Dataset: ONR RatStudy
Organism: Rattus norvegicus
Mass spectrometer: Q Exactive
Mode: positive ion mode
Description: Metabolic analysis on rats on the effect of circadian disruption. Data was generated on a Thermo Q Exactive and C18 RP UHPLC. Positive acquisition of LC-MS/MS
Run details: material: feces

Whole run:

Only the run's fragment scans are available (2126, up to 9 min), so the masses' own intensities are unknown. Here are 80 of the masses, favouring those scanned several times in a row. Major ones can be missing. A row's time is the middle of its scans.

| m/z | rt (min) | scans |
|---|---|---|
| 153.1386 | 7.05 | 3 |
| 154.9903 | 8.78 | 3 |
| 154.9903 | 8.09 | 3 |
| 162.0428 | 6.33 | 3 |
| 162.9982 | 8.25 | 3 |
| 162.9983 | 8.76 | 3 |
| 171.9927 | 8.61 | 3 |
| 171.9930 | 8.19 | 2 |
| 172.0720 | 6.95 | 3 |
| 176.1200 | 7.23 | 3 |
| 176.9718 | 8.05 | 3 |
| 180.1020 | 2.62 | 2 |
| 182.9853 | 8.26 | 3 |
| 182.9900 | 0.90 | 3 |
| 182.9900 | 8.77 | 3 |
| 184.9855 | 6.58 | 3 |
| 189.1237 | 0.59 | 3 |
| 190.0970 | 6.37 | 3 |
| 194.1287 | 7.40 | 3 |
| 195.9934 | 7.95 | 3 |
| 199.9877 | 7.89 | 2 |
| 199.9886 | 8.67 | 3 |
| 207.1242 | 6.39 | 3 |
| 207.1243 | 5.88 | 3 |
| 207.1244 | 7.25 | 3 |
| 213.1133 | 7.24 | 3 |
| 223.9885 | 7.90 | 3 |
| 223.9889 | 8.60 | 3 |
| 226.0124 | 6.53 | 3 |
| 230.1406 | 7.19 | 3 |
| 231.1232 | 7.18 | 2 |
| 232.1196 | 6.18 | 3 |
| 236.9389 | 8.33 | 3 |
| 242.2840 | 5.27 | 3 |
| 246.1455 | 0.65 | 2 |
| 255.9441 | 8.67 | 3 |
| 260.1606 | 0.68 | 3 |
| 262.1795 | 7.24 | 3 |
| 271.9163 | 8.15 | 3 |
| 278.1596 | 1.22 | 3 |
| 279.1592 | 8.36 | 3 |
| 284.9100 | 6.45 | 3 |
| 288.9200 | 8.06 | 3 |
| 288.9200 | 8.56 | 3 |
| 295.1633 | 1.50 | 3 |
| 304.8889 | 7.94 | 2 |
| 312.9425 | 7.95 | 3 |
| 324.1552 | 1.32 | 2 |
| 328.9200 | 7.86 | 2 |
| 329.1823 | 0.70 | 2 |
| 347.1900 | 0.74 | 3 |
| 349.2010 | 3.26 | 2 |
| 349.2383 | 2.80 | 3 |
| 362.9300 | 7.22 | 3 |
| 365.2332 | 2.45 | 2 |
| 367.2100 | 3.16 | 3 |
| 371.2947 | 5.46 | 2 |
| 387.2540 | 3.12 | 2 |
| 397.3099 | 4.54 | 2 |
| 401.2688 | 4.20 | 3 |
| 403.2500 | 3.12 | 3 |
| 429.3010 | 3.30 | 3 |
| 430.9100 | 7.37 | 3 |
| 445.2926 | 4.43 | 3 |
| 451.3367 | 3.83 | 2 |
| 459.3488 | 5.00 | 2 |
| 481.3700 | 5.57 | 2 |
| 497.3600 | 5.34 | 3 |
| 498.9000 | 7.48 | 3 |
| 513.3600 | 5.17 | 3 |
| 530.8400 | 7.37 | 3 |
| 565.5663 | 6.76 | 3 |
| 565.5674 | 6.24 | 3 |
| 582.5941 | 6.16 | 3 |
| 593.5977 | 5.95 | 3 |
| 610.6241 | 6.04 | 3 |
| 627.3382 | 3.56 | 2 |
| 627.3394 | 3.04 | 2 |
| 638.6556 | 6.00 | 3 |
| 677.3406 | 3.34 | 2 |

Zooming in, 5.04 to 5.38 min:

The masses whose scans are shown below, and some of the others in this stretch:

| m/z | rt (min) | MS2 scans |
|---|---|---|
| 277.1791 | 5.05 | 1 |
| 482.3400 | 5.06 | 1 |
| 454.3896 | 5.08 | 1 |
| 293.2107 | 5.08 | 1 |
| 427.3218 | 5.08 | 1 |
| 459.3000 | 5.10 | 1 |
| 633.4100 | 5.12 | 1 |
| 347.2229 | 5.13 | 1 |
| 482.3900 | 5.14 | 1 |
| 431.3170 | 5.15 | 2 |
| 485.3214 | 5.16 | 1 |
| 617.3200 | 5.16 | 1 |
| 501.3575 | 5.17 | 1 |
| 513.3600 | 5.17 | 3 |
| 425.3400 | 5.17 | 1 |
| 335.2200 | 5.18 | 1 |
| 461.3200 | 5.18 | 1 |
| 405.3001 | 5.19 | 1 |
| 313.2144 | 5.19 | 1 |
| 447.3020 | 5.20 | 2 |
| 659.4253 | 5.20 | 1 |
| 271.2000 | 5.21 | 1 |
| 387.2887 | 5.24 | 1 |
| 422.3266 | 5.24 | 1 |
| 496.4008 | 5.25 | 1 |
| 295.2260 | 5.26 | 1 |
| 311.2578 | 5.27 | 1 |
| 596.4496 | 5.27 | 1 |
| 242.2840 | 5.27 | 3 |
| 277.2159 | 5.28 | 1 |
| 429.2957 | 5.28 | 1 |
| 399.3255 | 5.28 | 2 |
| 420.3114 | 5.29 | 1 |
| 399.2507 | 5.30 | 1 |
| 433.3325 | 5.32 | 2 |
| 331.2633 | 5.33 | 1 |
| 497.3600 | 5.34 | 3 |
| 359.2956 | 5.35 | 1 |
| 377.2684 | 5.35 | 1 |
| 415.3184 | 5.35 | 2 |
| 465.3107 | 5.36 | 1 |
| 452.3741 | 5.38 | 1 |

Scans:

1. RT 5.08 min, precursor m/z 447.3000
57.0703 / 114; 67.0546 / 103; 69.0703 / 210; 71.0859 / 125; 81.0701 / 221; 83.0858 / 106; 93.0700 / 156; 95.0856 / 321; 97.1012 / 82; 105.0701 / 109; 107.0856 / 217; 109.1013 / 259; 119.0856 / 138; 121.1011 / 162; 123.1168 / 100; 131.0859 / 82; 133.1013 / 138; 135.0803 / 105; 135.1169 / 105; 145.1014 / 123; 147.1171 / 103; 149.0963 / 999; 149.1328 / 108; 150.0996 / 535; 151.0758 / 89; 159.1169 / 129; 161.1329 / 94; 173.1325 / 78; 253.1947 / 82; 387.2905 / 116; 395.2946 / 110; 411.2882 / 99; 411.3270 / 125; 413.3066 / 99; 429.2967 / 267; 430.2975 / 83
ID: Small ions: 173.1325 C13H17+, 161.1329 C12H17+, 159.1169 C12H15+, 149.1328 C11H17+, 147.1171 C11H15+, 145.1014 C11H13+, 135.1169 C10H15+, 133.1013 C10H13+, 131.0859 C10H11+, 123.1168 C9H15+, 121.1011 C9H13+, 119.0856 C9H11+, 109.1013 C8H13+, 107.0856 C8H11+, 105.0701 C8H9+, 97.1012 C7H13+, 95.0856 C7H11+, 93.0700 C7H9+, 83.0858 C6H11+, 81.0701 C6H9+, 71.0859 C5H11+, 69.0703 C5H9+, 67.0546 C5H7+, 57.0703 C4H9+.

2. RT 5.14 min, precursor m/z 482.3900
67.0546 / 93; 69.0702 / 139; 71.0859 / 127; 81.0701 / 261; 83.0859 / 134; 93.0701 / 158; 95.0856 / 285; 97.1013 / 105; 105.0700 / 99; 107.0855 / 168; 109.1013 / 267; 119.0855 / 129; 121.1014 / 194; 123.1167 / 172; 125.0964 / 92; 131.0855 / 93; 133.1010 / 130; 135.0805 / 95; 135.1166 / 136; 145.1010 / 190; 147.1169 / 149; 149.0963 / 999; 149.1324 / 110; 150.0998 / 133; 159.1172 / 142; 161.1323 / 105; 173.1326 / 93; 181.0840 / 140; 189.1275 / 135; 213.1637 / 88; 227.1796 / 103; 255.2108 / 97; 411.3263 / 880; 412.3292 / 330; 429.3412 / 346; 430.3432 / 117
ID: Small ions: 173.1326 C13H17+, 161.1323 C12H17+, 159.1172 C12H15+, 149.1324 C11H17+, 147.1169 C11H15+, 145.1010 C11H13+, 135.1166 C10H15+, 133.1010 C10H13+, 131.0855 C10H11+, 123.1167 C9H15+, 121.1014 C9H13+, 119.0855 C9H11+, 109.1013 C8H13+, 107.0855 C8H11+, 105.0700 C8H9+, 97.1013 C7H13+, 95.0856 C7H11+, 93.0701 C7H9+, 83.0859 C6H11+, 81.0701 C6H9+, 71.0859 C5H11+, 69.0702 C5H9+, 67.0546 C5H7+.

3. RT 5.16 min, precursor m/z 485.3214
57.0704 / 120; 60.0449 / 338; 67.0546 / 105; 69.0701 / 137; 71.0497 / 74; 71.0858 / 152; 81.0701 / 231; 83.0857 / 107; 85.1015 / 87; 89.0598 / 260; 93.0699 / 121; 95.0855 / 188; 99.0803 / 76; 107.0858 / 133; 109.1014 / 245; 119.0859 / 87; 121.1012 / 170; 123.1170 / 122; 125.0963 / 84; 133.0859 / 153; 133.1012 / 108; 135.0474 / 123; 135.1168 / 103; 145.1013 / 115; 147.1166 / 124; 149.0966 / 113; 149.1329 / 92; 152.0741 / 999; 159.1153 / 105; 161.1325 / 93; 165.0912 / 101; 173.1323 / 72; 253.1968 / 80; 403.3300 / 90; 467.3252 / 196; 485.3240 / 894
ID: Ion formula probably C28H46NaO5+. Another ion of the same compound would help confirm this. Estimated probability 0.63.
Peak assignments:
  57.0704 C4H9+
  67.0546 C5H7+
  69.0701 C5H9+
  71.0497 C4H7O+
  71.0858 C5H11+
  81.0701 C6H9+
  83.0857 C6H11+
  85.1015 C6H13+
  93.0699 C7H9+
  95.0855 C7H11+
  99.0803 C6H11O+
  107.0858 C8H11+
  109.1014 C8H13+
  119.0859 C9H11+
  121.1012 C9H13+
  123.1170 C9H15+
  125.0963 C8H13O+
  133.1012 C10H13+
  135.1168 C10H15+
  145.1013 C11H13+
  147.1166 C11H15+
  149.0966 C10H13O+
  149.1329 C11H17+
  161.1325 C12H17+
  165.0912 C10H13O2+
  173.1323 C13H17+
  253.1968 C19H25+
  485.3240 C28H46NaO5+ (precursor)

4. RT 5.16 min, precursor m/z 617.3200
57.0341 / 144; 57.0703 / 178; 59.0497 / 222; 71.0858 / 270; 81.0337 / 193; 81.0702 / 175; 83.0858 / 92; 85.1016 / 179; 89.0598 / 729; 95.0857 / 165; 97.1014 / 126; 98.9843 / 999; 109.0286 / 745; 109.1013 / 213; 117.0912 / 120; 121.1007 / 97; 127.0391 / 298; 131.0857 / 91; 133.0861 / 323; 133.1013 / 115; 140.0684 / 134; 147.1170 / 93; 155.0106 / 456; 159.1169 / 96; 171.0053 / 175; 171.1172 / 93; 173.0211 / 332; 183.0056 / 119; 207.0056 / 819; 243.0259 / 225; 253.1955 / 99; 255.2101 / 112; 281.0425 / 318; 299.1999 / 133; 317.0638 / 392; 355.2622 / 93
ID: Small ions: 171.1172 C13H15+, 159.1169 C12H15+, 147.1170 C11H15+, 133.1013 C10H13+, 131.0857 C10H11+, 121.1007 C9H13+, 109.1013 C8H13+, 97.1014 C7H13+, 95.0857 C7H11+, 89.0598 C4H9O2+, 85.1016 C6H13+, 83.0858 C6H11+, 81.0702 C6H9+, 71.0858 C5H11+, 59.0497 C3H7O+, 57.0703 C4H9+, 57.0341 C3H5O+.

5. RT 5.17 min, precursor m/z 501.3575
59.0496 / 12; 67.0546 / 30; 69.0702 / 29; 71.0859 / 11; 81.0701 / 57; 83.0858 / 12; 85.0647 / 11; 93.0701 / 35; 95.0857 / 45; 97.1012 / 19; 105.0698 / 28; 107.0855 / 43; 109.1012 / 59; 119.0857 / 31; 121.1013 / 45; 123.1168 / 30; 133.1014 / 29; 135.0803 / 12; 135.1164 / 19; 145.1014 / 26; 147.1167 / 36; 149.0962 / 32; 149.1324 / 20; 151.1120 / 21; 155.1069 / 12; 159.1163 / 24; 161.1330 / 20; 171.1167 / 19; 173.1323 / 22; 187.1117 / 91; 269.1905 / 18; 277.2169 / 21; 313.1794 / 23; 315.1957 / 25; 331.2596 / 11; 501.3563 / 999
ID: Ion formula probably C31H49O5+. This scan alone may not settle the call. Estimated probability 0.85.
Peak assignments:
  59.0496 C3H7O+
  67.0546 C5H7+
  69.0702 C5H9+
  71.0859 C5H11+
  81.0701 C6H9+
  83.0858 C6H11+
  85.0647 C5H9O+
  93.0701 C7H9+
  95.0857 C7H11+
  97.1012 C7H13+
  105.0698 C8H9+
  107.0855 C8H11+
  109.1012 C8H13+
  119.0857 C9H11+
  121.1013 C9H13+
  123.1168 C9H15+
  133.1014 C10H13+
  135.0803 C9H11O+
  135.1164 C10H15+
  145.1014 C11H13+
  147.1167 C11H15+
  149.0962 C10H13O+
  149.1324 C11H17+
  151.1120 C10H15O+
  155.1069 C9H15O2+
  159.1163 C12H15+
  161.1330 C12H17+
  171.1167 C13H15+
  173.1323 C13H17+
  187.1117 C13H15O+
  269.1905 C19H25O+
  277.2169 C18H29O2+
  313.1794 C20H25O3+
  315.1957 C20H27O3+
  501.3563 C31H49O5+ (precursor)

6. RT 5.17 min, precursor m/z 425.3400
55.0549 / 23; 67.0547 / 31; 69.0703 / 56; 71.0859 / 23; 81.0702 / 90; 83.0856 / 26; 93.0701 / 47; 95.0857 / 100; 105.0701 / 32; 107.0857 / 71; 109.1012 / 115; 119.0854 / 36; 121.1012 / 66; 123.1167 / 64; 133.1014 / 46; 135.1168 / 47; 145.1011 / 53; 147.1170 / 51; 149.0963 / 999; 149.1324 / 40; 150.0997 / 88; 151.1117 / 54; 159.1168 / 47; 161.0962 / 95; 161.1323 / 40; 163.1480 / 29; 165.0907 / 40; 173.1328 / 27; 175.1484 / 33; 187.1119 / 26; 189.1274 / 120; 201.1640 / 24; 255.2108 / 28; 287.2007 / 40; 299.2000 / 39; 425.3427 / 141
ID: The ion is C29H45O2+. Estimated probability 1.00. Likely class: Prenol lipids.
Peak assignments:
  69.0703 C5H9+
  81.0702 C6H9+
  93.0701 C7H9+
  95.0857 C7H11+
  107.0857 C8H11+
  109.1012 C8H13+
  121.1012 C9H13+
  123.1167 C9H15+
  133.1014 C10H13+
  135.1168 C10H15+
  145.1011 C11H13+
  147.1170 C11H15+
  149.0963 C10H13O+
  149.1324 C11H17+
  151.1117 C10H15O+
  159.1168 C12H15+
  161.0962 C11H13O+
  161.1323 C12H17+
  165.0907 C10H13O2+
  189.1274 C13H17O+
  425.3427 C29H45O2+ (precursor)

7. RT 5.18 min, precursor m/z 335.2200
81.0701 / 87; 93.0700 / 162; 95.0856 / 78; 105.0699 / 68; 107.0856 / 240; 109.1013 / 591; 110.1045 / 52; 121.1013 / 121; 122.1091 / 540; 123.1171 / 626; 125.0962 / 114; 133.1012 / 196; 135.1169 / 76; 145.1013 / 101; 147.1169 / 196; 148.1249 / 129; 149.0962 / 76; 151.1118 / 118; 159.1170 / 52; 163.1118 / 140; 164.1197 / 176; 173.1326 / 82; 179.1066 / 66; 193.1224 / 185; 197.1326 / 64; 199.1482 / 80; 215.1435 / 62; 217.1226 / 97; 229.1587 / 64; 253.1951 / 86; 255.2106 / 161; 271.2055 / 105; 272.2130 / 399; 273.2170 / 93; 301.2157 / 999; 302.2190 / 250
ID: C20H31O4+; most likely C20H30O4 as [M+H]+. No structure assigned. Estimated probability 0.89.
Chance of each structure for C20H30O4 [M+H]+:
  9,13-Epidioxy-8(14)-abieten-18-oic acid, CC(C)C12C=C3CCC4C(C)(C(=O)O)CCCC4(C)C3(CC1)OO2 (0.12)
  CC(C)(OO)C1=CC2=CCC3C(C)(C(=O)O)CCCC3(C)C2CC1 (0.05)
  CC(C)C1=CC23CCC4C(C)(C(=O)O)CCCC4(C)C2CC1OO3 (0.04)
  none of these (0.79)
Peak assignments:
  81.0701 C6H9+
  93.0700 C7H9+
  95.0856 C7H11+
  105.0699 C8H9+
  107.0856 C8H11+
  109.1013 C8H13+
  121.1013 C9H13+
  123.1171 C9H15+
  125.0962 C8H13O+
  133.1012 C10H13+
  135.1169 C10H15+
  145.1013 C11H13+
  147.1169 C11H15+
  148.1249 C11H16+•
  149.0962 C10H13O+
  151.1118 C10H15O+
  159.1170 C12H15+
  163.1118 C11H15O+
  164.1197 C11H16O+•
  173.1326 C13H17+
  179.1066 C11H15O2+
  193.1224 C12H17O2+
  199.1482 C15H19+
  215.1435 C15H19O+
  217.1226 C14H17O2+
  229.1587 C16H21O+
  253.1951 C19H25+
  255.2106 C19H27+ (loss of CH4O4)
  271.2055 C19H27O+ (loss of CH2O2 + H2O)
  272.2130 C19H28O+•

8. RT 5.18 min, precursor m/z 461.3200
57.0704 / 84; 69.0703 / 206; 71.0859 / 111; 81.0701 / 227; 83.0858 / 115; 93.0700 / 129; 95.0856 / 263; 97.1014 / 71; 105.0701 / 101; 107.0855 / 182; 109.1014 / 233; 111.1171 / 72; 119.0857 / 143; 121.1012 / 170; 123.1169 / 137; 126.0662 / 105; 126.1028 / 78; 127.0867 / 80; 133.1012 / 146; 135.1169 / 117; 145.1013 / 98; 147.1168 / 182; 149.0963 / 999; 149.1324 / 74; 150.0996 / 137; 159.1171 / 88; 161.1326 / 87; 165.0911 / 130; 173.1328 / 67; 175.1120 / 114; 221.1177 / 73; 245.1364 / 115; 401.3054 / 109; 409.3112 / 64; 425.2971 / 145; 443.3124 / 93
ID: Mass differences fit 2 H2O to 425.2971. Small ions: 173.1328 C13H17+, 161.1326 C12H17+, 159.1171 C12H15+, 149.1324 C11H17+, 147.1168 C11H15+, 145.1013 C11H13+, 135.1169 C10H15+, 133.1012 C10H13+, 123.1169 C9H15+, 121.1012 C9H13+, 119.0857 C9H11+, 111.1171 C8H15+, 109.1014 C8H13+, 107.0855 C8H11+, 105.0701 C8H9+, 97.1014 C7H13+, 95.0856 C7H11+, 93.0700 C7H9+, 83.0858 C6H11+, 81.0701 C6H9+, 71.0859 C5H11+, 69.0703 C5H9+, 57.0704 C4H9+. Formula candidates: C23H45N2O7+ 0.17; C27H45N2O2S+ 0.10.

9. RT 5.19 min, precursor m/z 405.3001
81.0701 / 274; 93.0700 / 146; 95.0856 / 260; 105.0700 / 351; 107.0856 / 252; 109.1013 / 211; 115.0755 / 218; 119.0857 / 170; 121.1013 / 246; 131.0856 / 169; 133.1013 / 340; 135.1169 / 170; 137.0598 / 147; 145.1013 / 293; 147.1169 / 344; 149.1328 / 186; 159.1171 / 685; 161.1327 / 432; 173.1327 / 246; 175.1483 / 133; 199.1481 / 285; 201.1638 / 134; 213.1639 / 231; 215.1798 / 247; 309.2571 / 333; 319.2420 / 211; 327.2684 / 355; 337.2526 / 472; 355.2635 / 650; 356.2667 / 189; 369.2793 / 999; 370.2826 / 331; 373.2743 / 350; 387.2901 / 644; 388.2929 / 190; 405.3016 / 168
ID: The ion is C25H41O4+. Estimated probability 1.00. Likely class: Steroids and steroid derivatives.
Peak assignments:
  81.0701 C6H9+
  93.0700 C7H9+
  95.0856 C7H11+
  105.0700 C8H9+
  107.0856 C8H11+
  109.1013 C8H13+
  115.0755 C6H11O2+
  119.0857 C9H11+
  121.1013 C9H13+
  131.0856 C10H11+
  133.1013 C10H13+
  135.1169 C10H15+
  137.0598 C8H9O2+
  145.1013 C11H13+
  147.1169 C11H15+
  149.1328 C11H17+
  159.1171 C12H15+
  161.1327 C12H17+
  173.1327 C13H17+
  175.1483 C13H19+
  199.1481 C15H19+
  201.1638 C15H21+
  213.1639 C16H21+
  215.1798 C16H23+
  309.2571 C23H33+
  319.2420 C24H31+
  327.2684 C23H35O+ (loss of C2H6O3)
  337.2526 C24H33O+
  355.2635 C24H35O2+
  369.2793 C25H37O2+ (loss of 2 H2O)
  373.2743 C24H37O3+ (loss of CH4O)
  387.2901 C25H39O3+ (loss of H2O)
  405.3016 C25H41O4+ (precursor)

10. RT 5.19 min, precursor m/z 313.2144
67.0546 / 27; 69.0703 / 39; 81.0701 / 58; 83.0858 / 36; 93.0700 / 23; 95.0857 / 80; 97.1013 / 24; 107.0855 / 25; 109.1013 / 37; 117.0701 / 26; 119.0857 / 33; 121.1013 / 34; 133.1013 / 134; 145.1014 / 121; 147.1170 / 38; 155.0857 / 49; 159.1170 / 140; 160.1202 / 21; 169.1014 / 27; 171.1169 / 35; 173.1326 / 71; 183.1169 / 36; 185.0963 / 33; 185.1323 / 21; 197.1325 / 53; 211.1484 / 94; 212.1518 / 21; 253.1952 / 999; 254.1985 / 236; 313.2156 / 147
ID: The ion is C21H29O2+. Estimated probability 1.00.
Peak assignments:
  81.0701 C6H9+
  95.0857 C7H11+
  133.1013 C10H13+
  145.1014 C11H13+
  155.0857 C12H11+
  159.1170 C12H15+
  173.1326 C13H17+
  197.1325 C15H17+
  211.1484 C16H19+
  253.1952 C19H25+ (loss of C2H4O2)
  313.2156 C21H29O2+ (precursor)

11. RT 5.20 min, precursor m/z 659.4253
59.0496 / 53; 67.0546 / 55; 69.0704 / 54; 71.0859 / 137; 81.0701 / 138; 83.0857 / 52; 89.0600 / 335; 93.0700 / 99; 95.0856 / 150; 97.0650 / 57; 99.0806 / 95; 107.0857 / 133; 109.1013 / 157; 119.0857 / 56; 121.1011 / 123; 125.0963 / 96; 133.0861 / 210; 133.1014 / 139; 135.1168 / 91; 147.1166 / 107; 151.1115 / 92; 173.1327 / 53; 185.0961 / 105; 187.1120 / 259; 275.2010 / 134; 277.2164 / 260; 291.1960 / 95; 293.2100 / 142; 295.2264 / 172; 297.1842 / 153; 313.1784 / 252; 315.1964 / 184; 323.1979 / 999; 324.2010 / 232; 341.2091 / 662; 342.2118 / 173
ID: Small ions: 173.1327 C13H17+, 147.1166 C11H15+, 135.1168 C10H15+, 133.1014 C10H13+, 121.1011 C9H13+, 119.0857 C9H11+, 109.1013 C8H13+, 107.0857 C8H11+, 95.0856 C7H11+, 93.0700 C7H9+, 89.0600 C4H9O2+, 83.0857 C6H11+, 81.0701 C6H9+, 71.0859 C5H11+, 69.0704 C5H9+, 67.0546 C5H7+, 59.0496 C3H7O+. Formula candidates: C35H64O9P+ 0.10.

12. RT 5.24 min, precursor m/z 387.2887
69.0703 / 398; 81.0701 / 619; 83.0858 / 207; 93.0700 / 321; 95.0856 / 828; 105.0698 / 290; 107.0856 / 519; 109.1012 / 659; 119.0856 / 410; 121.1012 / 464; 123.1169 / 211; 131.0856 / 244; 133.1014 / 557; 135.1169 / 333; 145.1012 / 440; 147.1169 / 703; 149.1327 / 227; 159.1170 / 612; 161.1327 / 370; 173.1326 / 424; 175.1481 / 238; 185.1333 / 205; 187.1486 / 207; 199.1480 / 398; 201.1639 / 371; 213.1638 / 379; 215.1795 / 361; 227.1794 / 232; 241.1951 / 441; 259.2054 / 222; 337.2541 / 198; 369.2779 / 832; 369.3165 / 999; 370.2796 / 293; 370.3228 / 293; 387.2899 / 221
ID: The ion is C25H39O3+. Estimated probability 0.96. Likely class: Steroids and steroid derivatives.
Peak assignments:
  69.0703 C5H9+
  81.0701 C6H9+
  83.0858 C6H11+
  93.0700 C7H9+
  95.0856 C7H11+
  105.0698 C8H9+
  107.0856 C8H11+
  109.1012 C8H13+
  119.0856 C9H11+
  121.1012 C9H13+
  123.1169 C9H15+
  131.0856 C10H11+
  133.1014 C10H13+
  135.1169 C10H15+
  145.1012 C11H13+
  147.1169 C11H15+
  149.1327 C11H17+
  159.1170 C12H15+
  161.1327 C12H17+
  173.1326 C13H17+
  175.1481 C13H19+
  185.1333 C14H17+
  187.1486 C14H19+
  199.1480 C15H19+
  201.1639 C15H21+
  213.1638 C16H21+
  215.1795 C16H23+
  227.1794 C17H23+
  241.1951 C18H25+
  259.2054 C18H27O+
  337.2541 C24H33O+
  369.2779 C25H37O2+ (loss of H2O)
  387.2899 C25H39O3+ (precursor)

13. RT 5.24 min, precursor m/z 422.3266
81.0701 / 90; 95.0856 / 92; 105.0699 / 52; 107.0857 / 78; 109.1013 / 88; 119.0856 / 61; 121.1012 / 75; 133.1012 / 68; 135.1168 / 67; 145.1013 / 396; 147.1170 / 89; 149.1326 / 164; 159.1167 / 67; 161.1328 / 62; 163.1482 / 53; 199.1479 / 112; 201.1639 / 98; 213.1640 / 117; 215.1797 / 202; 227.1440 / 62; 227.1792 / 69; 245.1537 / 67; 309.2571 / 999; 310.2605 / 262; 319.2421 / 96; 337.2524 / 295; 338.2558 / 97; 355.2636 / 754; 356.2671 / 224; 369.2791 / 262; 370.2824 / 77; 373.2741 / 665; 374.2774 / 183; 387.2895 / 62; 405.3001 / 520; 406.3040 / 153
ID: [M+NH4]+ of C25H40O4: methyl (3alpha)-3-hydroxy-12-oxocholan-24-oate, COC(=O)CCC(C)C1CCC2C3CCC4CC(O)CCC4(C)C3CC(=O)C12C, or an isomer much like it. Estimated probability 0.91.
Chance of each structure for C25H40O4 [M+NH4]+:
  methyl (3alpha)-3-hydroxy-12-oxocholan-24-oate, COC(=O)CCC(C)C1CCC2C3CCC4CC(O)CCC4(C)C3CC(=O)C12C (0.36)
  COC1CCC2(C)C(CCC3C2CC(=O)C2(C)C(C(C)CCC(=O)O)CCC32)C1 (0.09)
  COC(=O)CCC(C)C1CCC2C3CCC4CCCCC4(C)C3C(O)C(=O)C12C (0.03)
  none of these (0.52)
Peak assignments:
  81.0701 C6H9+
  95.0856 C7H11+
  105.0699 C8H9+
  107.0857 C8H11+
  109.1013 C8H13+
  119.0856 C9H11+
  121.1012 C9H13+
  133.1012 C10H13+
  135.1168 C10H15+
  145.1013 C11H13+
  147.1170 C11H15+
  149.1326 C11H17+
  159.1167 C12H15+
  161.1328 C12H17+
  163.1482 C12H19+
  199.1479 C15H19+
  201.1639 C15H21+
  213.1640 C16H21+
  215.1797 C16H23+
  227.1440 C16H19O+
  227.1792 C17H23+
  309.2571 C23H33+
  319.2421 C24H31+
  337.2524 C24H33O+
  355.2636 C24H35O2+
  369.2791 C25H37O2+ (loss of 2 H2O + NH3)
  373.2741 C24H37O3+
  387.2895 C25H39O3+ (loss of H2O + NH3)
  405.3001 C25H41O4+ (loss of NH3)

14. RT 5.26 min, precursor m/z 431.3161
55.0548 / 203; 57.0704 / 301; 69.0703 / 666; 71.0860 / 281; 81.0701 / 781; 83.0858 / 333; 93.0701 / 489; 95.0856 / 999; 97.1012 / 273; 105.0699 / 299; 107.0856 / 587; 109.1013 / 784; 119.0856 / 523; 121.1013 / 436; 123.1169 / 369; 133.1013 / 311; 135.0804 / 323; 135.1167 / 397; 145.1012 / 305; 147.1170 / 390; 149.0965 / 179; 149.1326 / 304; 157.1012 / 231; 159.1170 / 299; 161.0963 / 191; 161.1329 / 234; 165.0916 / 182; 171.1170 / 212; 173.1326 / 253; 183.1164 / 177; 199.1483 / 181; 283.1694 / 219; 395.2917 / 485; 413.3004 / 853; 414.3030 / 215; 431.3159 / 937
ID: The ion is C27H43O4+. Estimated probability 0.99.
Peak assignments:
  55.0548 C4H7+
  57.0704 C4H9+
  69.0703 C5H9+
  71.0860 C5H11+
  81.0701 C6H9+
  83.0858 C6H11+
  93.0701 C7H9+
  95.0856 C7H11+
  97.1012 C7H13+
  105.0699 C8H9+
  107.0856 C8H11+
  109.1013 C8H13+
  119.0856 C9H11+
  121.1013 C9H13+
  123.1169 C9H15+
  133.1013 C10H13+
  135.0804 C9H11O+
  135.1167 C10H15+
  145.1012 C11H13+
  147.1170 C11H15+
  149.0965 C10H13O+
  149.1326 C11H17+
  157.1012 C12H13+
  159.1170 C12H15+
  161.0963 C11H13O+
  161.1329 C12H17+
  165.0916 C10H13O2+
  171.1170 C13H15+
  173.1326 C13H17+
  183.1164 C14H15+
  199.1483 C15H19+
  431.3159 C27H43O4+ (precursor)

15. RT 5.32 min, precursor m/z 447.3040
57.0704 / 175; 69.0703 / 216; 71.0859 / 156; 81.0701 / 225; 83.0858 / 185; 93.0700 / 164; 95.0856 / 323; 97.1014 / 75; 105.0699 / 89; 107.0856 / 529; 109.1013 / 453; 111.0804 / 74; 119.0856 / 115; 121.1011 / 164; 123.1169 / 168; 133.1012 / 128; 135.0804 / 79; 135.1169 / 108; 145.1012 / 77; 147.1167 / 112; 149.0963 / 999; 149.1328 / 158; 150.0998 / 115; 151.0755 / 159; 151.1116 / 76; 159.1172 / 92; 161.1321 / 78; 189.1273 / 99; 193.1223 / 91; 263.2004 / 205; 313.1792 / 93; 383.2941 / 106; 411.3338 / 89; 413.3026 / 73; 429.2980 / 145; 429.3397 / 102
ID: Ion formula probably C26H43N2O2S+. Another ion of the same compound would help confirm this. Estimated probability 0.69.
Peak assignments:
  57.0704 C4H9+
  69.0703 C5H9+
  71.0859 C5H11+
  81.0701 C6H9+
  83.0858 C6H11+
  93.0700 C7H9+
  95.0856 C7H11+
  97.1014 C7H13+
  105.0699 C8H9+
  107.0856 C8H11+
  109.1013 C8H13+
  111.0804 C7H11O+
  119.0856 C9H11+
  121.1011 C9H13+
  123.1169 C9H15+
  133.1012 C10H13+
  135.0804 C9H11O+
  135.1169 C10H15+
  145.1012 C11H13+
  147.1167 C11H15+
  149.0963 C10H13O+
  149.1328 C11H17+
  151.0755 C9H11O2+
  151.1116 C10H15O+
  159.1172 C12H15+
  161.1321 C12H17+
  189.1273 C13H17O+
  193.1223 C12H17O2+
  263.2004 C17H27O2+
  383.2941 C26H39O2+ (loss of H4N2S)

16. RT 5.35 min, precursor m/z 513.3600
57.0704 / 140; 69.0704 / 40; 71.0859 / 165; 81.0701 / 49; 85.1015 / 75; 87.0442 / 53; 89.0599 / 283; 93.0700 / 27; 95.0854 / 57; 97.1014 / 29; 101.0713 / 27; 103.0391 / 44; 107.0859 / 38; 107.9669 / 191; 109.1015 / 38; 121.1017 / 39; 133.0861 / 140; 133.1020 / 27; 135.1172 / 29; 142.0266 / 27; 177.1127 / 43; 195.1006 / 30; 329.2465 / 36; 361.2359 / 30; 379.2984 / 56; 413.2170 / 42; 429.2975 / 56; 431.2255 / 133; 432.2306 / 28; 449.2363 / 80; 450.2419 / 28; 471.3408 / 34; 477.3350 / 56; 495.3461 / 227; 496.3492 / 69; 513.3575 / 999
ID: Ion formula probably C32H49O5+. This scan alone may not settle the call. Estimated probability 0.59.
Peak assignments:
  57.0704 C4H9+
  69.0704 C5H9+
  71.0859 C5H11+
  81.0701 C6H9+
  85.1015 C6H13+
  87.0442 C4H7O2+
  93.0700 C7H9+
  95.0854 C7H11+
  97.1014 C7H13+
  103.0391 C4H7O3+
  107.0859 C8H11+
  109.1015 C8H13+
  121.1017 C9H13+
  133.1020 C10H13+
  135.1172 C10H15+
  195.1006 C11H15O3+
  329.2465 C22H33O2+
  361.2359 C22H33O4+
  379.2984 C27H39O+
  429.2975 C27H41O4+ (loss of C5H8O)
  477.3350 C32H45O3+ (loss of 2 H2O)
  495.3461 C32H47O4+ (loss of H2O)
  513.3575 C32H49O5+ (precursor)

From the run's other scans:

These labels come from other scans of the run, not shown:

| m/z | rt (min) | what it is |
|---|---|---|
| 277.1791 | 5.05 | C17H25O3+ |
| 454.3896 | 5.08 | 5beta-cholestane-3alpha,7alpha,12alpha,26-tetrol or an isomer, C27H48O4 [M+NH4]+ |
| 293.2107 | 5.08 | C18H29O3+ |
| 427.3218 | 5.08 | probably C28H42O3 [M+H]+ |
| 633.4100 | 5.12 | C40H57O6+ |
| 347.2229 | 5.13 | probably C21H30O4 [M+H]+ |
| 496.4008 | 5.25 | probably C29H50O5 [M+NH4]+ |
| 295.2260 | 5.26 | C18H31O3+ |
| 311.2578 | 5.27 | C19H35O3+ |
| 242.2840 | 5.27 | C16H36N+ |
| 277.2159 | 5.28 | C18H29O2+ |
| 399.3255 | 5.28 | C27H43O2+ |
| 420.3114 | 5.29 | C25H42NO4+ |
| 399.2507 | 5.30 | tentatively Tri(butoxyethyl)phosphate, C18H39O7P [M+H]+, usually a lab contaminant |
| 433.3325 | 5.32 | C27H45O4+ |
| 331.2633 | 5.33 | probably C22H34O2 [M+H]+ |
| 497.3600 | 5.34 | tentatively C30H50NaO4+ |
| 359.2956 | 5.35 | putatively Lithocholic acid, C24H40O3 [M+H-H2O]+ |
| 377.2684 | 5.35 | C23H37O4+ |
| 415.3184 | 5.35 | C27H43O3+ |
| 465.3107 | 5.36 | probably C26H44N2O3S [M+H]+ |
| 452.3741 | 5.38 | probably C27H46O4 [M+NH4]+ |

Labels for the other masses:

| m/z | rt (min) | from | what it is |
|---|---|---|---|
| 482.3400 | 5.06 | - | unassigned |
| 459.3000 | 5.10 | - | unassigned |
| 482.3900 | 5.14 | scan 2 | unassigned |
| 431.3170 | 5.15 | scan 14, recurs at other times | C27H43O4+ (perhaps background, or a peak's tail) |
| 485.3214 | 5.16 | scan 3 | tentatively C28H46NaO5+ |
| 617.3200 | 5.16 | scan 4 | unassigned |
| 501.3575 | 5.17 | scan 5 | tentatively C31H49O5+ |
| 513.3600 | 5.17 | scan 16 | tentatively C32H49O5+ |
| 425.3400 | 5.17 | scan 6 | C29H45O2+ |
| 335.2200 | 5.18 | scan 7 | probably C20H30O4 [M+H]+ |
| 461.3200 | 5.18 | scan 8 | unassigned |
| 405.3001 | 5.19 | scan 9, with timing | probably [M+H]+ of the molecule that gives 422.3266 (C25H40O4) |
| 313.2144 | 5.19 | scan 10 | C21H29O2+ |
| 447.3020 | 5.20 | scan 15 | tentatively C26H43N2O2S+ |
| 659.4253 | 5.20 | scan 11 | unassigned |
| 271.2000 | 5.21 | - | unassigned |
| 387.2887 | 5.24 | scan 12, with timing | probably [M+H-H2O]+ of the molecule that gives 422.3266 (C25H40O4) |
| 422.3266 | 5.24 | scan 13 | methyl (3alpha)-3-hydroxy-12-oxocholan-24-oate or an isomer, C25H40O4 [M+NH4]+ |
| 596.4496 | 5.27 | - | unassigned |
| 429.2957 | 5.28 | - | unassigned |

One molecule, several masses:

- At 5.24 min, 3 masses probably come from one molecule, methyl (3alpha)-3-hydroxy-12-oxocholan-24-oate or an isomer (C25H40O4): 422.3266 [M+NH4]+, 405.3001 [M+H]+ and 387.2887 [M+H-H2O]+.